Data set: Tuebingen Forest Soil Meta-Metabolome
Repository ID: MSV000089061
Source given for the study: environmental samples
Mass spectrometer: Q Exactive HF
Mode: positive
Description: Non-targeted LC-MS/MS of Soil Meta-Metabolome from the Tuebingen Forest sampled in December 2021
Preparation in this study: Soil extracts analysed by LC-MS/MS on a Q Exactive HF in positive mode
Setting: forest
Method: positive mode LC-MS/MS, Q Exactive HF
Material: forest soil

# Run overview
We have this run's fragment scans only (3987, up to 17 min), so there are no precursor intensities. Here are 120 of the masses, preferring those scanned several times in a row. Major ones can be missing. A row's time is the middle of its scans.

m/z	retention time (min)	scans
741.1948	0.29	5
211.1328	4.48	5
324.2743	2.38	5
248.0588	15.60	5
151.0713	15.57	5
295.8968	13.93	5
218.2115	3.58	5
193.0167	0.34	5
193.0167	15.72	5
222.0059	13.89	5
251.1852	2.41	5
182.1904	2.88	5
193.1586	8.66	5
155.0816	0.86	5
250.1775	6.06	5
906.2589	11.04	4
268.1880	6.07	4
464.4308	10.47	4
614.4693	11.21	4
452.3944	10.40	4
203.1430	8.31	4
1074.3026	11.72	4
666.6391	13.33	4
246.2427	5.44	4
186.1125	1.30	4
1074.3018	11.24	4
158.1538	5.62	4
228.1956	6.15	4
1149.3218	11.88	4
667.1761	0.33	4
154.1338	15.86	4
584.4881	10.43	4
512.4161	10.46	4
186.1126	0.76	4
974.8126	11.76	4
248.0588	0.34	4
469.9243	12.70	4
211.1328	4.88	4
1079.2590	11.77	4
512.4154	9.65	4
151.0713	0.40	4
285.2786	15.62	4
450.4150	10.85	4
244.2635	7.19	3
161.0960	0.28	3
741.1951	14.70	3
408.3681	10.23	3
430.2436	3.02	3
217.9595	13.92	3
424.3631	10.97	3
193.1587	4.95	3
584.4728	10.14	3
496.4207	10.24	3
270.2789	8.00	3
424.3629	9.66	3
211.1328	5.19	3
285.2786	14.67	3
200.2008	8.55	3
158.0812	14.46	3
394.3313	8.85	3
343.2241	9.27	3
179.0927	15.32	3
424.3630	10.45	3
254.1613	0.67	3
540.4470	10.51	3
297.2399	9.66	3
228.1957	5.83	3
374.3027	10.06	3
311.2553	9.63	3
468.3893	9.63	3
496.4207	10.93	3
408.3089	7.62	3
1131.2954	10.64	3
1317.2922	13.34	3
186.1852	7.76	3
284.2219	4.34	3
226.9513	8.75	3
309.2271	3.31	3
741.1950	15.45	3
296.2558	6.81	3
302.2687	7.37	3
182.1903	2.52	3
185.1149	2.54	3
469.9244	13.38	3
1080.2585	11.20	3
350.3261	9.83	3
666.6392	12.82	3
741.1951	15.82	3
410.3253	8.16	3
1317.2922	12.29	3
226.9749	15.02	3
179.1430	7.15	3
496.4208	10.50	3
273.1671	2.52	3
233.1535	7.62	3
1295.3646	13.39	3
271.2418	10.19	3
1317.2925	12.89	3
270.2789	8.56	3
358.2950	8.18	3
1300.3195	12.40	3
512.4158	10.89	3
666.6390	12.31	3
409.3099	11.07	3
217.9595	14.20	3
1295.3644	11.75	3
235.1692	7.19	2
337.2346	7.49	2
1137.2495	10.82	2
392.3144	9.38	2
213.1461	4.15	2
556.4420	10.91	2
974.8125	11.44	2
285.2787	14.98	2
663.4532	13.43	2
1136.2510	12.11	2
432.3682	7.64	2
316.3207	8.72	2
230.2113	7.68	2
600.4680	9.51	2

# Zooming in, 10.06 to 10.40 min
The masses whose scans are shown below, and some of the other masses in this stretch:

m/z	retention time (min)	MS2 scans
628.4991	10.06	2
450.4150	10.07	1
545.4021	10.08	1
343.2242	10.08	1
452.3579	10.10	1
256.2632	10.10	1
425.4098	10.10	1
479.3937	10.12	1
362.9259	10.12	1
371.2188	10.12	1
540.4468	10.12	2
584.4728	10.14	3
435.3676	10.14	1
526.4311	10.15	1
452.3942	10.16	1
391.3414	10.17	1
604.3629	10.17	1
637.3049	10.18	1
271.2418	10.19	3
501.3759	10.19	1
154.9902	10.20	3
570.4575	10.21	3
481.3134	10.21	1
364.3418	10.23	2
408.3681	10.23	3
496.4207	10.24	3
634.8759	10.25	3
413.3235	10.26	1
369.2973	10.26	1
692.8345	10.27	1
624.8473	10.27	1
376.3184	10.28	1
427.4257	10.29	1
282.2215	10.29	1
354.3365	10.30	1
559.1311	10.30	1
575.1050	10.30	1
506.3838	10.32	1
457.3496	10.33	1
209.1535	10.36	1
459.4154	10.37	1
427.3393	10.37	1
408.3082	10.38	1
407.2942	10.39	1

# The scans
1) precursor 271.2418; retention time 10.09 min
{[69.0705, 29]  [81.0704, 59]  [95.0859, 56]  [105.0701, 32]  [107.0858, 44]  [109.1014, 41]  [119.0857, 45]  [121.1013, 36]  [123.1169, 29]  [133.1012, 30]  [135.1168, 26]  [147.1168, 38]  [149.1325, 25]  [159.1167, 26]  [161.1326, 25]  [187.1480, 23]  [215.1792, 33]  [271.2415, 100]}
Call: Ion formula C20H31+; adduct and structure open.
Assigned peaks:
- 69.0705: C5H9+
- 81.0704: C6H9+
- 95.0859: C7H11+
- 105.0701: C8H9+
- 107.0858: C8H11+
- 109.1014: C8H13+
- 119.0857: C9H11+
- 121.1013: C9H13+
- 123.1169: C9H15+
- 133.1012: C10H13+
- 135.1168: C10H15+
- 147.1168: C11H15+
- 149.1325: C11H17+
- 159.1167: C12H15+
- 161.1326: C12H17+
- 187.1480: C14H19+ loss of C6H12
- 215.1792: C16H23+ loss of C4H8
- 271.2415: precursor

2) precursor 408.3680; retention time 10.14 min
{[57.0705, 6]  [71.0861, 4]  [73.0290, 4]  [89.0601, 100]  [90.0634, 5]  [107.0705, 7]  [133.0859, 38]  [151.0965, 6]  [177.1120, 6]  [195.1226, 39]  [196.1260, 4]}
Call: Tentatively 2-[2-[2-(2-tetradecoxyethoxy)ethoxy]ethoxy]ethanol, CCCCCCCCCCCCCCOCCOCCOCCOCCO or a related isomer (C22H46O5, [M+NH4]+). Class: Organooxygen compounds.
Assigned peaks:
- 57.0705: C4H9+
- 71.0861: C5H11+
- 73.0290: C3H5O2+
- 107.0705: C4H11O3+
- 151.0965: C6H15O4+
- 195.1226: C8H19O5+

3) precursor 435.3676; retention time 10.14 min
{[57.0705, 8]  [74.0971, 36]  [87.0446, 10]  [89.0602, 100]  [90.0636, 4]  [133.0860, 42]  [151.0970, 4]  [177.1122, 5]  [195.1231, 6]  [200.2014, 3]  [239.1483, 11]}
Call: Tentatively CCCCCCCCCCCCCCOCCOCCOCCOCCOCCO or a related isomer (C24H50O6, [M+H]+). Class: Organooxygen compounds.
Assigned peaks:
- 57.0705: C4H9+
- 87.0446: C4H7O2+
- 195.1231: C8H19O5+

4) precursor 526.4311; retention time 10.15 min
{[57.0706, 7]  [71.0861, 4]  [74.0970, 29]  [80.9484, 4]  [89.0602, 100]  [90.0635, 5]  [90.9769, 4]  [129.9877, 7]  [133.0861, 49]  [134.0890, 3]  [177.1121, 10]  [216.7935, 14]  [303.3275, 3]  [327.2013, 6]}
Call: Tentative composition C27H60NO8+. Class: Organooxygen compounds.
Assigned peaks:
- 57.0706: C4H9+
- 71.0861: C5H11+
- 327.2013: C14H31O8+

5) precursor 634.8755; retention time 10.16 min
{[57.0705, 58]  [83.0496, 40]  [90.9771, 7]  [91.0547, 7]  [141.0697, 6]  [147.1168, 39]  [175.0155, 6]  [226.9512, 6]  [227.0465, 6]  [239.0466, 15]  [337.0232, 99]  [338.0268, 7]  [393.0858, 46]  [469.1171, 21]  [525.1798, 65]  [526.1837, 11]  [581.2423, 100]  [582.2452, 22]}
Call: Reads as salt cluster ion. A better scan would help confirm this.

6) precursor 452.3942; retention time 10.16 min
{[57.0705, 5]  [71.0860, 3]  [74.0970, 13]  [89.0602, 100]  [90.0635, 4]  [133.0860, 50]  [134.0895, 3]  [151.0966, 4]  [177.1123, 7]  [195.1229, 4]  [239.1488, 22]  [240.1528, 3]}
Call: Appears at about the same time as scan 3, and the two masses fit one molecule, C24H50O6, as [M+H]+ there and [M+NH4]+ here. Tentatively CCCCCCCCCCCCCCOCCOCCOCCOCCOCCO or a related isomer (C24H50O6, [M+NH4]+). Class: Organooxygen compounds.
Assigned peaks:
- 57.0705: C4H9+
- 151.0966: C6H15O4+
- 239.1488: C10H23O6+

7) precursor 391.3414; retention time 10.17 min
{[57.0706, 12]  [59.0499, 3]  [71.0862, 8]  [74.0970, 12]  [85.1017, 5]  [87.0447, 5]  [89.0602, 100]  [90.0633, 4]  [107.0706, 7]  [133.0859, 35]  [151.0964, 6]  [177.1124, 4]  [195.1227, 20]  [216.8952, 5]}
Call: Comes out with scan 2, and the two masses fit one molecule, C22H46O5, as [M+NH4]+ there and [M+H]+ here. [M+H]+ of C22H46O5; probably 2-[2-[2-(2-tetradecoxyethoxy)ethoxy]ethoxy]ethanol, CCCCCCCCCCCCCCOCCOCCOCCOCCO or a near isomer. Class: Organooxygen compounds.
Assigned peaks:
- 57.0706: C4H9+
- 71.0862: C5H11+
- 85.1017: C6H13+
- 87.0447: C4H7O2+
- 107.0706: C4H11O3+
- 151.0964: C6H15O4+
- 195.1227: C8H19O5+

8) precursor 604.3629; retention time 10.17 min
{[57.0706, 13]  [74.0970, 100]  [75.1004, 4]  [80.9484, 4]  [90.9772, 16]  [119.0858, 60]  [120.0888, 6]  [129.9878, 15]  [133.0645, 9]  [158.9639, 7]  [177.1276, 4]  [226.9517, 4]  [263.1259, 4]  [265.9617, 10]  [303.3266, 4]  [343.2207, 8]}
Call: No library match. Formula: undetermined. Fragments with one fitting formula: 119.0858 C9H11+, 74.0970 C4H12N+.

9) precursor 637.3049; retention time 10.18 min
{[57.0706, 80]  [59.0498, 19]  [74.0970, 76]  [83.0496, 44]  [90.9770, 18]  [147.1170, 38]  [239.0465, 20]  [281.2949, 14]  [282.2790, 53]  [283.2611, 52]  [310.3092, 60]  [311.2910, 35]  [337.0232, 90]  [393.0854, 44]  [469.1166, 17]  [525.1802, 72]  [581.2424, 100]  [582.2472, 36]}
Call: Tentative composition C33H51O8P2+. A better scan would help confirm this.

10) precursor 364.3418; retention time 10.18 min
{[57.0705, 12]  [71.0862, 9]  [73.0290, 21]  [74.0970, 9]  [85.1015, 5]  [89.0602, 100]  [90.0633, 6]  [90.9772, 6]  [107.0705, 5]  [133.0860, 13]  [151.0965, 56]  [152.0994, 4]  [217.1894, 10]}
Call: Tentatively 2-[2-(2-tetradecoxyethoxy)ethoxy]ethanol, CCCCCCCCCCCCCCOCCOCCOCCO or a related isomer (C20H42O4, [M+NH4]+).
Assigned peaks:
- 57.0705: C4H9+
- 71.0862: C5H11+
- 73.0290: C3H5O2+
- 85.1015: C6H13+
- 107.0705: C4H11O3+
- 151.0965: C6H15O4+

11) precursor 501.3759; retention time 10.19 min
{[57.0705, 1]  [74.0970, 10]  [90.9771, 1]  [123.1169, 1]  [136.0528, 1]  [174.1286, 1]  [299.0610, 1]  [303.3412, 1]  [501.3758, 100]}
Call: Ion formula C26H54NaO7+; adduct and structure open. Another ion of the same compound would help confirm this.

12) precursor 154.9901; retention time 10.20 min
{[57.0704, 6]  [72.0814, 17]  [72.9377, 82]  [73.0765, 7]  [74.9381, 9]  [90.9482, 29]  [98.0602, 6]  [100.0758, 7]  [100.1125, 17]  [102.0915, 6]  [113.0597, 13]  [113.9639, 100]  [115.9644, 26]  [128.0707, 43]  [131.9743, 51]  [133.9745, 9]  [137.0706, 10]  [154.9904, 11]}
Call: Likely iron adduct ion: FeC4H7N2O+. A better scan would help confirm this.

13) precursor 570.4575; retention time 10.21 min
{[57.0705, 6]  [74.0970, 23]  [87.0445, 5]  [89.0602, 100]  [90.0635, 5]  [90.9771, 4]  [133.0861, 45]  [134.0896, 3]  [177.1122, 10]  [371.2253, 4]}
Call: Tentative composition C29H64NO9+. Class: Organooxygen compounds.
Assigned peaks:
- 57.0705: C4H9+
- 87.0445: C4H7O2+
- 89.0602: C4H9O2+
- 133.0861: C6H13O3+
- 177.1122: C8H17O4+

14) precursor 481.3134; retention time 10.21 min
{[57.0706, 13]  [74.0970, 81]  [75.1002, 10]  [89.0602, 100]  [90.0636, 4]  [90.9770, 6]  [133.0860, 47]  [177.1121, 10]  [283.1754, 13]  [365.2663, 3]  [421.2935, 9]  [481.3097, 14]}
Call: C25H46NaO7+; most likely C25H46O7 as [M+Na]+. No structure assigned.
Assigned peaks:
- 57.0706: C4H9+
- 283.1754: C12H27O7+
- 421.2935: C23H42NaO5+ loss of C2H4O2
- 481.3097: precursor

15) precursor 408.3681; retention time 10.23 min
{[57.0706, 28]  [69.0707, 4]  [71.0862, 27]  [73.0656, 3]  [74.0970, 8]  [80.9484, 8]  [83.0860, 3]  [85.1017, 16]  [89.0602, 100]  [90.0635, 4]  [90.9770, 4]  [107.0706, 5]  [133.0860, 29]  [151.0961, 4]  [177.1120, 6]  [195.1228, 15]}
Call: Appears at about the same time as scan 7, and the two masses fit one molecule, C22H46O5, as [M+H]+ there and [M+NH4]+ here. Tentatively 2-[2-[2-(2-tetradecoxyethoxy)ethoxy]ethoxy]ethanol, CCCCCCCCCCCCCCOCCOCCOCCOCCO or a related isomer (C22H46O5, [M+NH4]+). Class: Organooxygen compounds.
Assigned peaks:
- 57.0706: C4H9+
- 69.0707: C5H9+
- 71.0862: C5H11+
- 85.1017: C6H13+
- 107.0706: C4H11O3+
- 195.1228: C8H19O5+

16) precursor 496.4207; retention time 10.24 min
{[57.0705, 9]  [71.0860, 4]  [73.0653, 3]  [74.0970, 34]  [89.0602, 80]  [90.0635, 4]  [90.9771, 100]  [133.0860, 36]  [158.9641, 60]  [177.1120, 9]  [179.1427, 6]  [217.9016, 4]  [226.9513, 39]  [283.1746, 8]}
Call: Tentative composition C26H58NO7+. Much of the strong signal is not assigned to this ion.

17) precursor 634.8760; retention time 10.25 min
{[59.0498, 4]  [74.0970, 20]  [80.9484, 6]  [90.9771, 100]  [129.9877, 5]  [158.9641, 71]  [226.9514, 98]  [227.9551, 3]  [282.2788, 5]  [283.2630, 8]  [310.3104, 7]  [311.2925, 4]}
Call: Reads as salt cluster ion. A better scan would help confirm this.

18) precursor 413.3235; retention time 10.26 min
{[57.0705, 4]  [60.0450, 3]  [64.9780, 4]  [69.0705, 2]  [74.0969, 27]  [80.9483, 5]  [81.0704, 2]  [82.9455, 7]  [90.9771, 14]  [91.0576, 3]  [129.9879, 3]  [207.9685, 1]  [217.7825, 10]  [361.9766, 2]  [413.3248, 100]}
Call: Elutes with scan 2, and the two masses fit one molecule, C22H46O5, as [M+NH4]+ there and [M+Na]+ here. That would make the ion C22H46NaO5+.

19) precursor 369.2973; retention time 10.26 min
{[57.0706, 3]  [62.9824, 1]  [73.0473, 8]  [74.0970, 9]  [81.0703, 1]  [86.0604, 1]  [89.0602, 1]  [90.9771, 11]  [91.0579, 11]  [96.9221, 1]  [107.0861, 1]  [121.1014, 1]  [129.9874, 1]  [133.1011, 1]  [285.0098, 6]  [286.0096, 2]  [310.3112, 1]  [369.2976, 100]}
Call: Appears at about the same time as scan 10, and the two masses fit one molecule, C20H42O4, as [M+NH4]+ there and [M+Na]+ here. The ion is then C20H42NaO4+.

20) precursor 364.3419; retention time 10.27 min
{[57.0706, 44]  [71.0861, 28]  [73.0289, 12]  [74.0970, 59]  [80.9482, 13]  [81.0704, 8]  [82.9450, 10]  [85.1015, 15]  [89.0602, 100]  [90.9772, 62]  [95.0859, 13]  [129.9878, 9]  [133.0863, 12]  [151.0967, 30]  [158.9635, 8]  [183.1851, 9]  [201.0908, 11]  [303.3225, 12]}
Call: Tentative composition C20H46NO4+. Class: Organooxygen compounds.
Assigned peaks:
- 57.0706: C4H9+
- 71.0861: C5H11+
- 73.0289: C3H5O2+
- 81.0704: C6H9+
- 85.1015: C6H13+
- 95.0859: C7H11+
- 151.0967: C6H15O4+

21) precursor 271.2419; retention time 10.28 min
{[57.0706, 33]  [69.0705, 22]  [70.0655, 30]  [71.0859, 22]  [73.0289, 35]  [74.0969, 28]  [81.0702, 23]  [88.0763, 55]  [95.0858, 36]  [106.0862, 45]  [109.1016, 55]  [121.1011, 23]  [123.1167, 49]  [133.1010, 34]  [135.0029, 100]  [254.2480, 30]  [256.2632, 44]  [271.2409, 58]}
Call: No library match. Formula: undetermined. Fragments with one fitting formula: 121.1011 C9H13+, 109.1016 C8H13+, 95.0858 C7H11+, 81.0702 C6H9+, 71.0859 C5H11+, 70.0655 C4H8N+, 69.0705 C5H9+. Possible markers: 70.0655 (proline immonium).

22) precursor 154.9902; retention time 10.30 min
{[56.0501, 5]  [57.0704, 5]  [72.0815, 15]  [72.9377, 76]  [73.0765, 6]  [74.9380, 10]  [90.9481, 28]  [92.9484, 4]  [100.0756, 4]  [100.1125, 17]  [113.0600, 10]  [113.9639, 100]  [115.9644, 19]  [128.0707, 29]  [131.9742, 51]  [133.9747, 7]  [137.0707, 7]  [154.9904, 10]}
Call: Reads as inorganic or metal-containing ion.

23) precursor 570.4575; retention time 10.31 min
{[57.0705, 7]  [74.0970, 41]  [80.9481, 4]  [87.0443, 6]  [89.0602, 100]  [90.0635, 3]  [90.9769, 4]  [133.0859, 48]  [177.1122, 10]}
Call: Tentative composition C29H64NO9+. Class: Organooxygen compounds.
Assigned peaks:
- 57.0705: C4H9+
- 87.0443: C4H7O2+
- 89.0602: C4H9O2+
- 133.0859: C6H13O3+
- 177.1122: C8H17O4+

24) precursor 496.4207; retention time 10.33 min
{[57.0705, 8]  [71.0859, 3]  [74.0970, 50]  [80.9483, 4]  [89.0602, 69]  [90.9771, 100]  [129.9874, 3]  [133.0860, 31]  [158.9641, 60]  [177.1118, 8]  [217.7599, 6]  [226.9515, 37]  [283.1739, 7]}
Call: Tentative composition C26H58NO7+. Much of the strong signal is not assigned to this ion.

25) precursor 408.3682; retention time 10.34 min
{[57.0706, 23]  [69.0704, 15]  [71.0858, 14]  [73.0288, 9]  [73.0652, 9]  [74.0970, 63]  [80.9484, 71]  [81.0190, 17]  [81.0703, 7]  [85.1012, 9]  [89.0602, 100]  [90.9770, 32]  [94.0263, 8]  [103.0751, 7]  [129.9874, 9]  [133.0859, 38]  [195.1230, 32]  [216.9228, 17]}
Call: Elutes with scan 7, and together they fit one molecule, C22H46O5, as [M+H]+ there and [M+NH4]+ here. So this ion is probably C22H50NO5+.
Assigned peaks:
- 57.0706: C4H9+
- 69.0704: C5H9+
- 71.0858: C5H11+
- 73.0288: C3H5O2+
- 73.0652: C4H9O+
- 81.0703: C6H9+
- 85.1012: C6H13+
- 103.0751: C5H11O2+
- 195.1230: C8H19O5+

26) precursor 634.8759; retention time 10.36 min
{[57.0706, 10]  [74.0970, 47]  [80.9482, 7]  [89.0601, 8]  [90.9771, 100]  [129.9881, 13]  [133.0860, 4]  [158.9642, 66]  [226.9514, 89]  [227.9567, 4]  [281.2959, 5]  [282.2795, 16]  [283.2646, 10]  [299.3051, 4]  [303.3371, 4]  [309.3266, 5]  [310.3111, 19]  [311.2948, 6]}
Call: Reads as salt cluster ion. A better scan would help confirm this.

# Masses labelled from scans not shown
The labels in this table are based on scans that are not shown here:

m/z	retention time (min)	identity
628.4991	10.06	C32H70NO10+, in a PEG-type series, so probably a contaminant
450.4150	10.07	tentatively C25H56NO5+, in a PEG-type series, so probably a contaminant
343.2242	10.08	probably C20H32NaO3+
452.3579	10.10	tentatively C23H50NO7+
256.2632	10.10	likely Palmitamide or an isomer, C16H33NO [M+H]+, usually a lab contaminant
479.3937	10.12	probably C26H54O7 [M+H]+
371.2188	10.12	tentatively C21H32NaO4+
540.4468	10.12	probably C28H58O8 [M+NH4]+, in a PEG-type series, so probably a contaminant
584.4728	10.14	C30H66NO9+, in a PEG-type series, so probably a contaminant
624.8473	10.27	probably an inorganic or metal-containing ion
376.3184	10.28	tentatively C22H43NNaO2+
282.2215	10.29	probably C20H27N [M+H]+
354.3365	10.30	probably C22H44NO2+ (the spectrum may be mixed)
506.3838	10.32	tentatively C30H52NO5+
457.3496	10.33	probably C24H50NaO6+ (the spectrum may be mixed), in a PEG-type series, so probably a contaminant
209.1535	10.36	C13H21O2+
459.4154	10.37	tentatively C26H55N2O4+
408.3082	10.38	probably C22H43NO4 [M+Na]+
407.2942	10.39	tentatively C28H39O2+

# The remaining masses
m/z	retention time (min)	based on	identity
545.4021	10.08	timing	probably [M+Na]+ of the molecule that gives 540.4468 (C28H58O8), in a PEG-type series, so probably a contaminant
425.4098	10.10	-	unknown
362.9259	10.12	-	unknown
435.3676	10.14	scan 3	tentatively CCCCCCCCCCCCCCOCCOCCOCCOCCOCCO or an isomer, C24H50O6 [M+H]+, usually a lab contaminant
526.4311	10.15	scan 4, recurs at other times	tentatively C27H60NO8+ (perhaps background, or a peak's tail)
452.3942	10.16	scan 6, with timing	probably [M+NH4]+ of the molecule that gives 435.3676 (tentatively CCCCCCCCCCCCCCOCCOCCOCCOCCOCCO or an isomer), usually a lab contaminant
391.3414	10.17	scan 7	likely 2-[2-[2-(2-tetradecoxyethoxy)ethoxy]ethoxy]ethanol or an isomer, C22H46O5 [M+H]+, usually a lab contaminant
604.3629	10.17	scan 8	unknown
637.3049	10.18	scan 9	tentatively C33H51O8P2+
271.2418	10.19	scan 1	C20H31+
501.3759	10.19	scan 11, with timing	probably [M+Na]+ of the molecule that gives 479.3937 (C26H54O7)
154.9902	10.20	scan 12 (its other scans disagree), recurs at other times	probably an iron adduct ion (perhaps background, or a peak's tail)
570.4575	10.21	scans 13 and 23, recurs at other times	tentatively C29H64NO9+ (perhaps background, or a peak's tail)
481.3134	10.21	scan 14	probably C25H46O7 [M+Na]+
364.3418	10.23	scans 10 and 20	tentatively 2-[2-(2-tetradecoxyethoxy)ethoxy]ethanol or an isomer, C20H42O4 [M+NH4]+, usually a lab contaminant
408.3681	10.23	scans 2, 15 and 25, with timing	probably [M+NH4]+ of the molecule that gives 391.3414 (C22H46O5), usually a lab contaminant
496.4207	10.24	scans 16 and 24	tentatively C26H58NO7+ (the spectrum may be mixed), in a PEG-type series, so probably a contaminant
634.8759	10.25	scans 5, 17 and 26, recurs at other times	probably a salt cluster ion (perhaps background, or a peak's tail)
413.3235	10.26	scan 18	probably C22H46NaO5+, in a PEG-type series, so probably a contaminant
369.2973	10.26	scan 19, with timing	probably [M+Na]+ of the molecule that gives 364.3418 (tentatively 2-[2-(2-tetradecoxyethoxy)ethoxy]ethanol or an isomer), usually a lab contaminant
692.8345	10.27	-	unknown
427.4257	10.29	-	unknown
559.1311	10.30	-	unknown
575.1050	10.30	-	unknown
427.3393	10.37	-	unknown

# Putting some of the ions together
- At 10.12 min, 2 masses probably come from one molecule, C26H54O7: 479.3937 [M+H]+ and 501.3759 [M+Na]+.
- At 10.12 min, 2 masses probably come from one molecule, C28H58O8, in a PEG-type series, so probably a contaminant: 540.4468 [M+NH4]+ and 545.4021 [M+Na]+.
- At 10.14 min, 2 masses probably come from one molecule, tentatively CCCCCCCCCCCCCCOCCOCCOCCOCCOCCO or an isomer (C24H50O6), usually a lab contaminant: 435.3676 [M+H]+ and 452.3942 [M+NH4]+.
- At 10.17 min, 2 masses probably come from one molecule, likely 2-[2-[2-(2-tetradecoxyethoxy)ethoxy]ethoxy]ethanol or an isomer (C22H46O5), usually a lab contaminant: 391.3414 [M+H]+ and 408.3681 [M+NH4]+.
- At 10.23 min, 2 masses probably come from one molecule, tentatively 2-[2-(2-tetradecoxyethoxy)ethoxy]ethanol or an isomer (C20H42O4), usually a lab contaminant: 364.3418 [M+NH4]+ and 369.2973 [M+Na]+.